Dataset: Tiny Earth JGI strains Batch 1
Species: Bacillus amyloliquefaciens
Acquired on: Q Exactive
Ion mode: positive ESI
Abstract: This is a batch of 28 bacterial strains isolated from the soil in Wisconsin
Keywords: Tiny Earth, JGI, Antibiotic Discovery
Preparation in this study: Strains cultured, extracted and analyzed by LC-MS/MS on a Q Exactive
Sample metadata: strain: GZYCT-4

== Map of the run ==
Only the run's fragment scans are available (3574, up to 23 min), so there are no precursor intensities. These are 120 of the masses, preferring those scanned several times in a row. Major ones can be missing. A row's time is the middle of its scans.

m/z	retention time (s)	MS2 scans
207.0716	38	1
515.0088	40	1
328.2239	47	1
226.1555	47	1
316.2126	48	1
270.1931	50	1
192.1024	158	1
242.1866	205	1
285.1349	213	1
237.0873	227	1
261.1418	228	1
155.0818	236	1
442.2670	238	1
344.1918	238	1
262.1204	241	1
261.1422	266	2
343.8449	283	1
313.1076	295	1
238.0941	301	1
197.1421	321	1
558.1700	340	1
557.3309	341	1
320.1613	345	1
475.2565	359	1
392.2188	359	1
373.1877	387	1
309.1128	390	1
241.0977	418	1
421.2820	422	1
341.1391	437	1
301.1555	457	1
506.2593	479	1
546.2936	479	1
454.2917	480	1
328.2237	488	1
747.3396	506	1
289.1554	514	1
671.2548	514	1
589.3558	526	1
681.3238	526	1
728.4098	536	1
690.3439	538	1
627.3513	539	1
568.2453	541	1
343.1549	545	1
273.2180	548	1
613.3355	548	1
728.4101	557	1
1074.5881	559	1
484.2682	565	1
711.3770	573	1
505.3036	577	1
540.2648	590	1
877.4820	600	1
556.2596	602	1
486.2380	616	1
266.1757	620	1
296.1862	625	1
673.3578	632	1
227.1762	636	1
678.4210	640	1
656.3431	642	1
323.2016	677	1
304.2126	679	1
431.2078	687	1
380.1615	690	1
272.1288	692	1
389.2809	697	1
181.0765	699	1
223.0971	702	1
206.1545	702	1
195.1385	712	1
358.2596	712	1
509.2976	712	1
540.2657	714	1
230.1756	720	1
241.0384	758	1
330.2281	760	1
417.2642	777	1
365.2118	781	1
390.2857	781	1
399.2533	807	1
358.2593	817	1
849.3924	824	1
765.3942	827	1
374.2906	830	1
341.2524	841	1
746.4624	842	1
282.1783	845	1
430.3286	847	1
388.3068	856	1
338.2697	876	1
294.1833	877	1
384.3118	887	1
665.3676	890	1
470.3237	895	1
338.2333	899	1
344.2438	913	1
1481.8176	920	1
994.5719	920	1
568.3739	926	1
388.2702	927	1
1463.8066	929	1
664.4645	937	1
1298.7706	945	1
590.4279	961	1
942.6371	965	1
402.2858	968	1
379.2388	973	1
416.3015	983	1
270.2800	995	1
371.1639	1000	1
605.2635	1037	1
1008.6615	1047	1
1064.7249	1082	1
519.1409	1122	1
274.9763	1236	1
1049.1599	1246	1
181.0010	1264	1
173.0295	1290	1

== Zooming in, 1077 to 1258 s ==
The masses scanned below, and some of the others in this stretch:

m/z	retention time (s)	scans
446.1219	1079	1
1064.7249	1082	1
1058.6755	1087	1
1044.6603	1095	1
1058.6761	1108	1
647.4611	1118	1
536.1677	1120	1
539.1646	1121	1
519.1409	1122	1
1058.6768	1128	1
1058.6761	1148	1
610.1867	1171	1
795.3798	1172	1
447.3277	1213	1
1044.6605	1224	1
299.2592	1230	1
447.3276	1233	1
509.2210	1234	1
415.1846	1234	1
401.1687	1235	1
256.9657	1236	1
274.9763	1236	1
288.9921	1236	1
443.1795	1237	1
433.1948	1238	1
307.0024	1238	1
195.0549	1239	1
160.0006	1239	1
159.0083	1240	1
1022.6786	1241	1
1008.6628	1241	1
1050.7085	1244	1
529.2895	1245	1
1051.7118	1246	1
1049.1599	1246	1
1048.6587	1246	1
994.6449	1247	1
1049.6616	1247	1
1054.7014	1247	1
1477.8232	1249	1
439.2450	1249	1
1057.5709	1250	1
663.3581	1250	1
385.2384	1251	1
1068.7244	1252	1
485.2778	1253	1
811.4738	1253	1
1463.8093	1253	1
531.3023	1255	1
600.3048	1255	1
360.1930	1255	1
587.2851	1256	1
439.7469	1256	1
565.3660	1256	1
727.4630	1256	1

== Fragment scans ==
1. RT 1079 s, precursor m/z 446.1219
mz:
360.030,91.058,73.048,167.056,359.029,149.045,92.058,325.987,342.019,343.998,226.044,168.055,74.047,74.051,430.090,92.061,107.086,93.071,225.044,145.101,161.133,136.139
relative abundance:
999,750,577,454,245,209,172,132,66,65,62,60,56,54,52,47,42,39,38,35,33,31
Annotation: Reads as siloxane background ion. Confidence 0.95.

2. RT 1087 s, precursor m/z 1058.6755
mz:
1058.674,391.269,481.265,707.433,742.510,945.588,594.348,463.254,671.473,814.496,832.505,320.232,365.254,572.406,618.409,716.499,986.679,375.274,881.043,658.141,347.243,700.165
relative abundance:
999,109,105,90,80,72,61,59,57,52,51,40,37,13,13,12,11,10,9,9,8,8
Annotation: Likely formula C53H93N7O13 ([M+Na]+, ion C53H93N7NaO13+). Confidence 0.98. Class: Peptidomimetics.
Possible structures for C53H93N7O13 [M+Na]+ (probability): Surfactin C, CC(C)CCCCCCCCCC1CC(O)=NC(CCC(=O)O)C(O)=NC(CC(C)C)C(O)=NC(CC(C)C)C(O)=NC(C(C)C)C(O)=NC(CC(=O)O)C(O)=NC(CC(C)C)C(O)=NC(CC(C)C)C(=O)O1, p=0.18; CC(C)CCCCCCCCCCC1OC(=O)C(CC(C)C)NC(=O)C(CC(C)C)NC(=O)C(CC(=O)O)NC(=O)C(C(C)C)NC(=O)C(CC(C)C)NC(=O)C(CC(C)C)NC(=O)C(CCC(=O)O)NC1=O, p=0.10; CCCCCCCCCCCCC1CC(=O)NC(CCC(=O)O)C(=O)NC(CC(C)C)C(=O)NC(CC(C)C)C(=O)NC(C(C)C)C(=O)NC(CC(=O)O)C(=O)NC(CC(C)C)C(=O)NC(CC(C)C)C(=O)O1, p=0.07; CCC(C)CCCCCCCCC1CC(O)=NC(CCC(=O)O)C(O)=NC(CC(C)C)C(O)=NC(CC(C)C)C(O)=NC(C(C)C)C(O)=NC(CC(=O)O)C(O)=NC(CC(C)C)C(O)=NC(CC(C)C)C(=O)O1, p=0.06; CCC(C)CCCCCCCCC1CC(=O)NC(CCC(=O)O)C(=O)NC(CC(C)C)C(=O)NC(CC(C)C)C(=O)NC(C(C)C)C(=O)NC(CC(=O)O)C(=O)NC(CC(C)C)C(=O)NC(C(C)CC)C(=O)O1, p=0.05; not listed, p=0.54
Peak formulas, by exact mass: 1058.674 C53H93N7NaO13+ precursor; 365.254 C17H34N4NaO3+; 320.232 C16H31N3NaO2+

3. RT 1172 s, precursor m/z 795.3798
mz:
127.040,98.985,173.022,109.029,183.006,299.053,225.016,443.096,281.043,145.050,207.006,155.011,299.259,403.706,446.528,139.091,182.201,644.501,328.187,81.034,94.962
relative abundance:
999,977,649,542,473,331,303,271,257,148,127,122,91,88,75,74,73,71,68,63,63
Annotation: Tentative composition C33H64O19P+. Confidence 0.54.
Peak formulas, by exact mass: 299.259 C18H35O3+; 281.043 C9H14O8P+; 225.016 C6H10O7P+; 207.006 C6H8O6P+; 183.006 C4H8O6P+; 173.022 C3H10O6P+; 155.011 C3H8O5P+; 145.050 C6H9O4+; 127.040 C6H7O3+; 109.029 C6H5O2+; 98.985 H4O4P+; 81.034 C5H5O+

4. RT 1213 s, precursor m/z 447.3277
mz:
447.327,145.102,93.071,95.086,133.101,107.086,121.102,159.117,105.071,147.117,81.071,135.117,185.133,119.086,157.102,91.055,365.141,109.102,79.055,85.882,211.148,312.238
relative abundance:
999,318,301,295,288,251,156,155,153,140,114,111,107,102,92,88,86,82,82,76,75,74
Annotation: Tentative composition C31H43O2+. A better scan would help confirm this. Confidence 0.59.
Peak formulas, by exact mass: 447.327 C31H43O2+ precursor; 211.148 C16H19+; 185.133 C14H17+; 159.117 C12H15+; 157.102 C12H13+; 147.117 C11H15+; 145.102 C11H13+; 135.117 C10H15+; 133.101 C10H13+; 121.102 C9H13+; 119.086 C9H11+; 109.102 C8H13+; 107.086 C8H11+; 105.071 C8H9+; 95.086 C7H11+; 93.071 C7H9+; 91.055 C7H7+; 81.071 C6H9+; 79.055 C6H7+

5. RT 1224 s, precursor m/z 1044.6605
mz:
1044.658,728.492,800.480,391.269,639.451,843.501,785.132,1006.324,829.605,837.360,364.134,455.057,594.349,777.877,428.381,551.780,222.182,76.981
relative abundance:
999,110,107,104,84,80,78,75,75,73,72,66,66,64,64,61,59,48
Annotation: Likely formula C52H91N7O13 ([M+Na]+, ion C52H91N7NaO13+). Confidence 0.72.
Peak formulas, by exact mass: 1044.658 C52H91N7NaO13+ precursor; 222.182 C9H24N3O3+

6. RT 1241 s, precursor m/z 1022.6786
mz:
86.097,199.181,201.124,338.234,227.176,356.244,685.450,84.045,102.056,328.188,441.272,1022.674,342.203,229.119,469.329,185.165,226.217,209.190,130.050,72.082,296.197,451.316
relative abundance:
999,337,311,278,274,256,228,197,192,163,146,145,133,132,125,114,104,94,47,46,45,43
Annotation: Likely formula C52H91N7O13 ([M+H]+, ion C52H92N7O13+). Confidence 0.99.
Peak formulas, by exact mass: 1022.674 C52H92N7O13+ precursor; 469.329 C25H45N2O6+; 356.244 C19H34NO5+; 342.203 C16H28N3O5+; 338.234 C19H32NO4+; 328.188 C15H26N3O5+; 229.119 C10H17N2O4+; 227.176 C12H23N2O2+; 226.217 C14H28NO+; 209.190 C14H25O+; 201.124 C9H17N2O3+; 199.181 C11H23N2O+; 185.165 C10H21N2O+; 130.050 C5H8NO3+; 102.056 C4H8NO2+; 86.097 C5H12N+; 84.045 C4H6NO+; 72.082 C4H10N+

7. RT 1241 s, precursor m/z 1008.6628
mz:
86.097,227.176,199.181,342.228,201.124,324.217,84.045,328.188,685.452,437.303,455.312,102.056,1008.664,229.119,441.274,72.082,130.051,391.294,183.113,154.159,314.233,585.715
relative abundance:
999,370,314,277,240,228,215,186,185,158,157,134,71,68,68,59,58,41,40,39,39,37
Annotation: Likely formula C51H89N7O13 ([M+H]+, ion C51H90N7O13+). Confidence 0.96.
Peak formulas, by exact mass: 1008.664 C51H90N7O13+ precursor; 437.303 C24H41N2O5+; 342.228 C18H32NO5+; 328.188 C15H26N3O5+; 324.217 C18H30NO4+; 229.119 C10H17N2O4+; 227.176 C12H23N2O2+; 201.124 C9H17N2O3+; 199.181 C11H23N2O+; 130.051 C5H8NO3+; 102.056 C4H8NO2+; 86.097 C5H12N+; 84.045 C4H6NO+; 72.082 C4H10N+

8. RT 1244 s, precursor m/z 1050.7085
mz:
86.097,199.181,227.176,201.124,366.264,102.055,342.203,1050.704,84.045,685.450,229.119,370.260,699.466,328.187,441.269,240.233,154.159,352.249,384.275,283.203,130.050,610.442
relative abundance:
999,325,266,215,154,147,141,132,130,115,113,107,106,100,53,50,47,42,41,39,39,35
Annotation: Likely formula C54H95N7O13 ([M+H]+, ion C54H96N7O13+). Confidence 0.93. Class: Peptidomimetics.
Possible structures for C54H95N7O13 [M+H]+ (probability): CC(C)CCCCCCCCCC1CC(=O)NC(CCC(=O)O)C(=O)NC(CC(C)C)C(=O)NC(CC(C)C)C(=O)NC(CC(C)C)C(=O)NC(CC(=O)O)C(=O)NC(CC(C)C)C(=O)NC(CC(C)C)C(=O)O1 (in silico), p=0.19; [Ile4,7]Surfactin, CCCCCCCCCCCCC1CC(=O)NC(CCC(=O)O)C(=O)NC(CC(C)C)C(=O)NC(CC(C)C)C(=O)NC(C(C)CC)C(=O)NC(CC(=O)O)C(=O)NC(CC(C)C)C(=O)NC(C(C)CC)C(=O)O1, p=0.03; not listed, p=0.78
Peak formulas, by exact mass: 1050.704 C54H96N7O13+ precursor; 441.269 C16H37N6O8+; 384.275 C21H38NO5+; 370.260 C20H36NO5+; 366.264 C19H34N4O3+•; 342.203 C16H28N3O5+; 328.187 C13H24N6O4+•; 240.233 C15H30NO+; 229.119 C10H17N2O4+; 227.176 C12H23N2O2+; 201.124 C9H17N2O3+; 199.181 C11H23N2O+; 154.159 C10H20N+; 102.055 C4H8NO2+; 86.097 C5H12N+; 84.045 C4H6NO+

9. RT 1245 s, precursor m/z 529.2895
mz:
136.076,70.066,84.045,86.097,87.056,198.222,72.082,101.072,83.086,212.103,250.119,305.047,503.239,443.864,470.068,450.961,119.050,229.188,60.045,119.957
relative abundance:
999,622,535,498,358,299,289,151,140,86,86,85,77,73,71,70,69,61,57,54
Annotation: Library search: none. No confident formula. Fragments with one fitting formula: 136.076 C8H10NO+, 101.072 C4H9N2O+, 87.056 C3H7N2O+, 86.097 C5H12N+, 84.045 C4H6NO+, 83.086 C6H11+. Possible markers: 136.076 (tyrosine immonium), 86.097 (leucine or isoleucine immonium), 84.045 (glutamate or glutamine fragment).

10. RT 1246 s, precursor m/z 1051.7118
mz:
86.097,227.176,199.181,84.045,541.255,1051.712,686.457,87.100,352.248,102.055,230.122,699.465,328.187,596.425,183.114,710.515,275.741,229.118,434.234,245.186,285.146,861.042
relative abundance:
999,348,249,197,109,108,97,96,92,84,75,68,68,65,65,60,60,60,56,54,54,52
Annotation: Likely Surfactin D, CC(C)CCCCCCCCCCC1CC(=O)NC(CCC(=O)O)C(=O)NC(CC(C)C)C(=O)NC(CC(C)C)C(=O)NC(C(C)C)C(=O)NC(CC(=O)O)C(=O)NC(CC(C)C)C(=O)NC(CC(C)C)C(=O)O1 or a close isomer (C54H95N7O13, [M+H]+). What was isolated is the M+1 isotope of that ion. Confidence 0.76.

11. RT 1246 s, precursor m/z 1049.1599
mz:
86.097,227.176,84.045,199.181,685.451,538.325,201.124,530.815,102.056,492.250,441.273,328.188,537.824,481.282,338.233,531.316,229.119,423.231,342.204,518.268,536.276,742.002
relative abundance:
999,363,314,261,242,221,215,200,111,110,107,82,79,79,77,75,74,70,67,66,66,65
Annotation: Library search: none. No confident formula. Fragments with one fitting formula: 102.056 C4H8NO2+, 86.097 C5H12N+, 84.045 C4H6NO+. Possible markers: 86.097 (leucine or isoleucine immonium), 84.045 (glutamate or glutamine fragment).

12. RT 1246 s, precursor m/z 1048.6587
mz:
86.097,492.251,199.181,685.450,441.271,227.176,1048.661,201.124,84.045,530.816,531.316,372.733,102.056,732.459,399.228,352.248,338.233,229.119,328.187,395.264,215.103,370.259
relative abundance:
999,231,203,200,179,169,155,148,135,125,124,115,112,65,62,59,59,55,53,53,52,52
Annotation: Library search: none. No confident formula. Fragments with one fitting formula: 102.056 C4H8NO2+, 86.097 C5H12N+, 84.045 C4H6NO+. Possible markers: 86.097 (leucine or isoleucine immonium).

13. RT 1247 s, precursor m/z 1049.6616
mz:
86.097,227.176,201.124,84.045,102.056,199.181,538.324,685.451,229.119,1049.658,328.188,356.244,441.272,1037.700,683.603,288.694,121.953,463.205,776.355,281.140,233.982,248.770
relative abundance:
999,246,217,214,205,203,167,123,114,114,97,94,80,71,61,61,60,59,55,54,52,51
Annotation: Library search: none. No confident formula. Fragments with one fitting formula: 102.056 C4H8NO2+, 86.097 C5H12N+, 84.045 C4H6NO+. Possible markers: 86.097 (leucine or isoleucine immonium), 84.045 (glutamate or glutamine fragment).

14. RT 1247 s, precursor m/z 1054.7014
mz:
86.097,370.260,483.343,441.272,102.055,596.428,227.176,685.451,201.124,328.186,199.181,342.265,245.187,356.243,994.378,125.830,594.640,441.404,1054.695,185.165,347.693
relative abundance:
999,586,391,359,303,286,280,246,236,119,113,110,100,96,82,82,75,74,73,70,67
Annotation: Tentatively CCC(C)CCCCCCCCC(O)CC(=O)NC(CCC(=O)O)C(=O)NC(CC(C)C)C(=O)NC(CC(C)C)C(=O)NC(C(=O)NC(CC(=O)O)C(=O)NC(CC(C)C)C(=O)NC(CC(C)C)C(=O)O)C(C)C or a related isomer (C53H95N7O14, [M+H]+). Confidence 0.52.
Possible structures for C53H95N7O14 [M+H]+ (probability): CCC(C)CCCCCCCCC(O)CC(=O)NC(CCC(=O)O)C(=O)NC(CC(C)C)C(=O)NC(CC(C)C)C(=O)NC(C(=O)NC(CC(=O)O)C(=O)NC(CC(C)C)C(=O)NC(CC(C)C)C(=O)O)C(C)C, p=0.11; CC(C)CCCCCCCCCC(O)CC(=O)NC(CCC(=O)O)C(=O)NC(CC(C)C)C(=O)NC(CC(C)C)C(=O)NC(C(=O)NC(CC(=O)O)C(=O)NC(CC(C)C)C(=O)NC(CC(C)C)C(=O)O)C(C)C, p=0.11; Gageostatin B, CCC(C)CC(C)CCCCCC(O)CC(=O)NC(CCC(=O)O)C(=O)NC(CC(C)C)C(=O)NC(CC(C)C)C(=O)NC(C(=O)NC(CC(=O)O)C(=O)NC(CC(C)C)C(=O)NC(CC(C)C)C(=O)O)C(C)C, p=0.05; not listed, p=0.73
Peak formulas, by exact mass: 1054.695 C53H96N7O14+ precursor; 596.428 C32H58N3O7+; 370.260 C20H36NO5+; 342.265 C19H36NO4+; 245.187 C12H25N2O3+; 227.176 C12H23N2O2+; 201.124 C9H17N2O3+; 199.181 C11H23N2O+; 185.165 C10H21N2O+; 102.055 C4H8NO2+; 86.097 C5H12N+

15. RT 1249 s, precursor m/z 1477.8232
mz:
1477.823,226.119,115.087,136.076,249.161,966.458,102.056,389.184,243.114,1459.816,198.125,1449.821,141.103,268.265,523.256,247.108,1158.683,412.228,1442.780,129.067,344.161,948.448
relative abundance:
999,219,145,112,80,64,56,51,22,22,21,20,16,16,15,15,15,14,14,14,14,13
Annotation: Likely formula C73H112N12O20 ([M+H]+, ion C73H113N12O20+). Confidence 0.96.
Possible structures for C73H112N12O20 [M+H]+ (probability): CCC(C)CCCCCCCCCCC(O)CC(=O)NC(CCC(=O)O)C(=O)NC(CCCN)C(=O)NC1Cc2ccc(cc2)OC(=O)C(C(C)CC)NC(=O)C(Cc2ccc(O)cc2)NC(=O)C(CCC(N)=O)NC(=O)C2CCCN2C(=O)C(C)NC(=O)C(CCC(=O)O)NC(=O)C(C(C)O)NC1=O, p=0.18; CCCCCCCCCCCCCCC(O)CC(=O)NC(CCC(=O)O)C(=O)NC(CCCN)C(=O)NC1Cc2ccc(cc2)OC(=O)C(C(C)CC)NC(=O)C(Cc2ccc(O)cc2)NC(=O)C(CCC(N)=O)NC(=O)C2CCCN2C(=O)C(C)NC(=O)C(CCC(=O)O)NC(=O)C(C(C)O)NC1=O, p=0.07; CCCCCCCCCCCC(C)CCC(O)C(=O)NC(CCC(=O)O)C(=O)NC(CCCN)C(=O)NC1Cc2ccc(cc2)OC(=O)C(C(C)CC)NC(=O)C(Cc2ccc(O)cc2)NC(=O)C(CCC(N)=O)NC(=O)C2CCCN2C(=O)C(C)NC(=O)C(CCC(=O)O)NC(=O)C(C(C)O)NC1=O, p=0.04; CCC(C)C1NC(=O)C(Cc2ccc(O)cc2)NC(=O)C(CCC(N)=O)NC(=O)C2CCCN2C(=O)C(C)NC(=O)C(CCC(=O)O)NC(=O)C(C(C)O)NC(=O)C(NC(=O)C(CCCN)NC(=O)C(CCC(=O)O)NC(=O)CC(O)CCCCCCCCCCCC(C)C)Cc2ccc(cc2)OC1=O (in silico), p=0.03; SNA-60-367-4, CCC1NC(=O)C(CCC(=O)O)NC(=O)C(C(C)O)NC(=O)C(NC(=O)C(CCCN)NC(=O)C(CCC(=O)O)NC(=O)CC(O)CCCCCCCCCCC(C)C)Cc2ccc(cc2)OC(=O)C(C(C)CC)NC(=O)C(Cc2ccc(O)cc2)NC(=O)C(CCC(N)=O)NC(=O)C2CCCN2C1=O, p=0.03; not listed, p=0.65
Peak formulas, by exact mass: 1477.823 C73H113N12O20+ precursor; 1459.816 C73H111N12O19+; 344.161 C18H22N3O4+; 268.265 C17H34NO+; 249.161 C14H21N2O2+; 247.108 C13H15N2O3+; 243.114 C14H15N2O2+; 226.119 C10H16N3O3+; 198.125 C9H16N3O2+; 141.103 C7H13N2O+; 136.076 C8H10NO+; 129.067 C5H9N2O2+; 115.087 C5H11N2O+; 102.056 C4H8NO2+

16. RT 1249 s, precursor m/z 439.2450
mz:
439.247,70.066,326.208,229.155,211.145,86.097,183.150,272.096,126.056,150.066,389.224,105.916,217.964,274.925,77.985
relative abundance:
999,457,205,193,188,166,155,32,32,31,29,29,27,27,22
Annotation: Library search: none. No confident formula. Fragments with one fitting formula: 126.056 C6H8NO2+, 86.097 C5H12N+. Possible markers: 86.097 (leucine or isoleucine immonium).

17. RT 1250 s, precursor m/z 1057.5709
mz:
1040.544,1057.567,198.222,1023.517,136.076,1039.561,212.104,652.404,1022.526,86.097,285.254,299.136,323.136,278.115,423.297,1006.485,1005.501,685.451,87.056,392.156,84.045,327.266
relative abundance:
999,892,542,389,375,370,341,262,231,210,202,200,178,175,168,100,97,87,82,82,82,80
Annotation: Likely formula C49H76N12O14 ([M+H]+, ion C49H77N12O14+). Confidence 0.96.
Possible structures for C49H76N12O14 [M+H]+ (probability): Iturin A-4, CC(C)CCCCCCCCCC1CC(O)=NC(CC(N)=O)C(O)=NC(Cc2ccc(O)cc2)C(O)=NC(CC(N)=O)C(O)=NC(CCC(N)=O)C(=O)N2CCCC2C(O)=NC(CC(N)=O)C(O)=NC(CO)C(O)=N1, p=0.17; C-15 iturin A, CCC(C)CCCCCCCCC1CC(=O)NC(CC(N)=O)C(=O)NC(Cc2ccc(O)cc2)C(=O)NC(CC(N)=O)C(=O)NC(CCC(N)=O)C(=O)N2CCCC2C(=O)NC(CC(N)=O)C(=O)NC(CO)C(=O)N1, p=0.04; not listed, p=0.79
Peak formulas, by exact mass: 1057.567 C49H77N12O14+ precursor; 1040.544 C49H74N11O14+; 1039.561 C49H75N12O13+; 392.156 C16H26NO10+; 327.266 C18H35N2O3+; 285.254 C16H33N2O2+; 278.115 C13H16N3O4+; 212.104 C9H14N3O3+; 198.222 C13H28N+; 136.076 C8H10NO+; 87.056 C3H7N2O+; 86.097 C5H12N+; 84.045 C4H6NO+

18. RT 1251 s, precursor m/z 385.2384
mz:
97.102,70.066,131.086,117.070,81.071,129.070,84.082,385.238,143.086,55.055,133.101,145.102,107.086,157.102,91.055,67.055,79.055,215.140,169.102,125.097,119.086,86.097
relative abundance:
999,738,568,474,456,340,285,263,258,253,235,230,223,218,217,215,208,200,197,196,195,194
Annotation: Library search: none. No confident formula. Fragments with one fitting formula: 169.102 C13H13+, 157.102 C12H13+, 145.102 C11H13+, 143.086 C11H11+, 133.101 C10H13+, 131.086 C10H11+, 129.070 C10H9+, 125.097 C8H13O+, 119.086 C9H11+, 117.070 C9H9+, 107.086 C8H11+, 97.102 C7H13+, 91.055 C7H7+, 84.082 C5H10N+, 81.071 C6H9+. Possible markers: 91.055 (benzyl or tropylium), 84.082 (lysine or pipecolate immonium).

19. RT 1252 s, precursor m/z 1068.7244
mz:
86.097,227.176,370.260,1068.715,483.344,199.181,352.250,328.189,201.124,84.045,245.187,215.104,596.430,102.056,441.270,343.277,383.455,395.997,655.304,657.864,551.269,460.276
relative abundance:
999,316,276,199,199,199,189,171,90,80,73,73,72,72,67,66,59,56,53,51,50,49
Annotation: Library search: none. No confident formula. Fragments with one fitting formula: 102.056 C4H8NO2+, 86.097 C5H12N+, 84.045 C4H6NO+. Possible markers: 86.097 (leucine or isoleucine immonium).

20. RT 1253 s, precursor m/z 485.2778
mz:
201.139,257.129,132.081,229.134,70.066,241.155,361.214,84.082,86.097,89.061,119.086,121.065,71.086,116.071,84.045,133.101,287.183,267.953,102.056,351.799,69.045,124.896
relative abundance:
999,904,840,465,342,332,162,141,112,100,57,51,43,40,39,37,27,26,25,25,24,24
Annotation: Likely formula C26H36N4O5 ([M+H]+, ion C26H37N4O5+). Confidence 0.90.
Peak formulas, by exact mass: 361.214 C20H29N2O4+; 257.129 C15H17N2O2+; 241.155 C12H21N2O3+; 229.134 C14H17N2O+; 201.139 C13H17N2+; 132.081 C9H10N+; 121.065 C8H9O+; 119.086 C9H11+; 116.071 C5H10NO2+; 86.097 C5H12N+; 84.082 C5H10N+; 71.086 C5H11+; 70.066 C4H8N+

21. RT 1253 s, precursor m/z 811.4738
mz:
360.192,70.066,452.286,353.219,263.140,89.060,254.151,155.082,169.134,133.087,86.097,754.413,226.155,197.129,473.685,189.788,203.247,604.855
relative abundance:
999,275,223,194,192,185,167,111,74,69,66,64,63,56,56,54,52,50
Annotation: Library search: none. No confident formula. Fragments with one fitting formula: 169.134 C9H17N2O+, 155.082 C7H11N2O2+, 133.087 C6H13O3+, 89.060 C4H9O2+, 86.097 C5H12N+. Possible markers: 89.060 (polyethylene glycol unit).

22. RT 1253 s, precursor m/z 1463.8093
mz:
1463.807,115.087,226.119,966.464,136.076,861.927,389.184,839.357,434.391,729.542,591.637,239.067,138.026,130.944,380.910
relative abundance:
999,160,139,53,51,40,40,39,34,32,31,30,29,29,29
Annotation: Tentatively Plipistatin, CCCCCCCCCCCCCC(O)CC(=O)NC(CCC(=O)O)C(=O)NC(CCCN)C(=O)NC1Cc2ccc(cc2)OC(=O)C(C(C)CC)NC(=O)C(Cc2ccc(O)cc2)NC(=O)C(CCC(N)=O)NC(=O)C2CCCN2C(=O)C(C)NC(=O)C(CCC(=O)O)NC(=O)C(C(C)O)NC1=O or a related isomer (C72H110N12O20, [M+H]+). Confidence 0.68. Class: Peptidomimetics.
Peak formulas, by exact mass: 1463.807 C72H111N12O20+ precursor; 239.067 C10H11N2O5+; 226.119 C10H16N3O3+; 136.076 C8H10NO+; 115.087 C5H11N2O+

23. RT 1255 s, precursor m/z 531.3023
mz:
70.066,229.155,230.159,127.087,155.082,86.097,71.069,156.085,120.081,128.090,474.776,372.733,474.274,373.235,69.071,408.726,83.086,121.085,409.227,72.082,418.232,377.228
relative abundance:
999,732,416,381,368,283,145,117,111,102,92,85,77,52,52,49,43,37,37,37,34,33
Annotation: Tentative composition C27H40N5O6+. What was isolated is the M+1 isotope of that ion. Confidence 0.70.

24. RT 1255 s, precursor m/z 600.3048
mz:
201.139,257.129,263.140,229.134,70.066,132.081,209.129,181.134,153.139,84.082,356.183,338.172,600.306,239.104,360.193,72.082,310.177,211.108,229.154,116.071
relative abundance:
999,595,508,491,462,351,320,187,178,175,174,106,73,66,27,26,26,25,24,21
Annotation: Likely formula C30H41N5O8 ([M+H]+, ion C30H42N5O8+). Confidence 0.75.
Peak formulas, by exact mass: 600.306 C30H42N5O8+ precursor; 356.183 C16H26N3O6+; 338.172 C16H24N3O5+; 263.140 C14H19N2O3+; 257.129 C15H17N2O2+; 239.104 C11H15N2O4+; 229.134 C14H17N2O+; 209.129 C11H17N2O2+; 201.139 C13H17N2+; 181.134 C10H17N2O+; 153.139 C9H17N2+; 132.081 C9H10N+; 84.082 C5H10N+; 70.066 C4H8N+

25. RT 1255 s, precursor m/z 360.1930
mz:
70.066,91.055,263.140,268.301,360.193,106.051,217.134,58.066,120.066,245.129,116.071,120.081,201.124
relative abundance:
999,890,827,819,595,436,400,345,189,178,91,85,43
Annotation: Likely formula C19H25N3O4 ([M+H]+, ion C19H26N3O4+). Confidence 0.98.
Possible structures for C19H25N3O4 [M+H]+ (probability): Pro-Pro-Phe, O=C(O)C(Cc1ccccc1)NC(=O)C1CCCN1C(=O)C1CCCN1, p=0.08; Pro-Phe-Pro, O=C(NC(Cc1ccccc1)C(=O)N1CCCC1C(=O)O)C1CCCN1, p=0.06; not listed, p=0.86
Peak formulas, by exact mass: 360.193 C19H26N3O4+ precursor; 263.140 C14H19N2O3+; 245.129 C14H17N2O2+; 217.134 C13H17N2O+; 201.124 C9H17N2O3+; 120.081 C8H10N+; 120.066 C4H10NO3+; 116.071 C5H10NO2+; 106.051 C3H8NO3+; 91.055 C7H7+; 70.066 C4H8N+; 58.066 C3H8N+

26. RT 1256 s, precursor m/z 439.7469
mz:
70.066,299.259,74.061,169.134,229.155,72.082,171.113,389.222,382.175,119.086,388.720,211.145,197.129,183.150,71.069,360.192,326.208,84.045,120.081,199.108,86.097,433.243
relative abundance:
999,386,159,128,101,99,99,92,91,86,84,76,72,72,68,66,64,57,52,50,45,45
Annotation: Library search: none. No confident formula. Fragments with one fitting formula: 171.113 C8H15N2O2+, 169.134 C9H17N2O+, 120.081 C8H10N+, 119.086 C9H11+, 84.045 C4H6NO+.

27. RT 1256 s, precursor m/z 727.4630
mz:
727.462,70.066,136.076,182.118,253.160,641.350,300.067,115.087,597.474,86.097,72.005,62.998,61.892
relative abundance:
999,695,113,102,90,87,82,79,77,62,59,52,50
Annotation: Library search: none. No confident formula. Fragments with one fitting formula: 136.076 C8H10NO+, 115.087 C5H11N2O+. Possible markers: 136.076 (tyrosine immonium).

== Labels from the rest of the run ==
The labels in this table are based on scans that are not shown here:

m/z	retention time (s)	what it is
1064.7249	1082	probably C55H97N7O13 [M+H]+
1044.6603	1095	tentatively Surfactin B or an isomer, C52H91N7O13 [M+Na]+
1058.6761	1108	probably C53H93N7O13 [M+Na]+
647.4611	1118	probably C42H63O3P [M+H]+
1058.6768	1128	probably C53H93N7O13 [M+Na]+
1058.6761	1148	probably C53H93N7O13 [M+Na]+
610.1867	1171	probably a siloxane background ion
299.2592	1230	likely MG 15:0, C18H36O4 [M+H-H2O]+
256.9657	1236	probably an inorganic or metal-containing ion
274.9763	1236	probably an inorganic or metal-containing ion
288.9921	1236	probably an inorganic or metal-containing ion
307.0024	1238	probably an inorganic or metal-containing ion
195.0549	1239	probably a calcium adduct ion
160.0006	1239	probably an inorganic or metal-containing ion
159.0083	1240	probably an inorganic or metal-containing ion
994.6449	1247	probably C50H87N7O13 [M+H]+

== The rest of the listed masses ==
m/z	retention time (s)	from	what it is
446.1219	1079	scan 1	probably a siloxane background ion
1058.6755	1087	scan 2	probably C53H93N7O13 [M+Na]+
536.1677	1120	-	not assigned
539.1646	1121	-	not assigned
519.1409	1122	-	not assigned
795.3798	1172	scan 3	tentatively C33H64O19P+
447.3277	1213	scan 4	tentatively C31H43O2+
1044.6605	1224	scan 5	probably C52H91N7O13 [M+Na]+
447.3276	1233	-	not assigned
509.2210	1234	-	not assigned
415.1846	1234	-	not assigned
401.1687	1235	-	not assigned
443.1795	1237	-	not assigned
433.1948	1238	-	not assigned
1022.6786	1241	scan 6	probably C52H91N7O13 [M+H]+
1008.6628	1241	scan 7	probably C51H89N7O13 [M+H]+
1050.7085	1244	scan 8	probably C54H95N7O13 [M+H]+
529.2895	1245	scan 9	not assigned
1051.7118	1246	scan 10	perhaps an isotope peak of C54H96N7O13+
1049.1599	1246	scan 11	not assigned
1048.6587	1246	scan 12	not assigned
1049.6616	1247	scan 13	not assigned
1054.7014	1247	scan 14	tentatively CCC(C)CCCCCCCCC(O)CC(=O)NC(CCC(=O)O)C(=O)NC(CC(C)C)C(=O)NC(CC(C)C)C(=O)NC(C(=O)NC(CC(=O)O)C(=O)NC(CC(C)C)C(=O)NC(CC(C)C)C(=O)O)C(C)C or an isomer, C53H95N7O14 [M+H]+
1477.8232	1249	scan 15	probably C73H112N12O20 [M+H]+
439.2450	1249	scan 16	not assigned
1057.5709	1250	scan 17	probably C49H76N12O14 [M+H]+
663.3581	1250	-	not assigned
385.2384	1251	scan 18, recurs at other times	not assigned (perhaps background, or a peak's tail)
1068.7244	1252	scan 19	not assigned
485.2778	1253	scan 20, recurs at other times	probably C26H36N4O5 [M+H]+ (perhaps background, or a peak's tail)
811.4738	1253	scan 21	not assigned
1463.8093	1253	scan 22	tentatively Plipistatin or an isomer, C72H110N12O20 [M+H]+
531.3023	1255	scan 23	perhaps an isotope peak of C27H40N5O6+
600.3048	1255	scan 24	probably C30H41N5O8 [M+H]+
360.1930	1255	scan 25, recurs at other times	probably C19H25N3O4 [M+H]+ (perhaps background, or a peak's tail)
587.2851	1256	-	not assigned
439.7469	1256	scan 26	not assigned
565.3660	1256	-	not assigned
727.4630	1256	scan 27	not assigned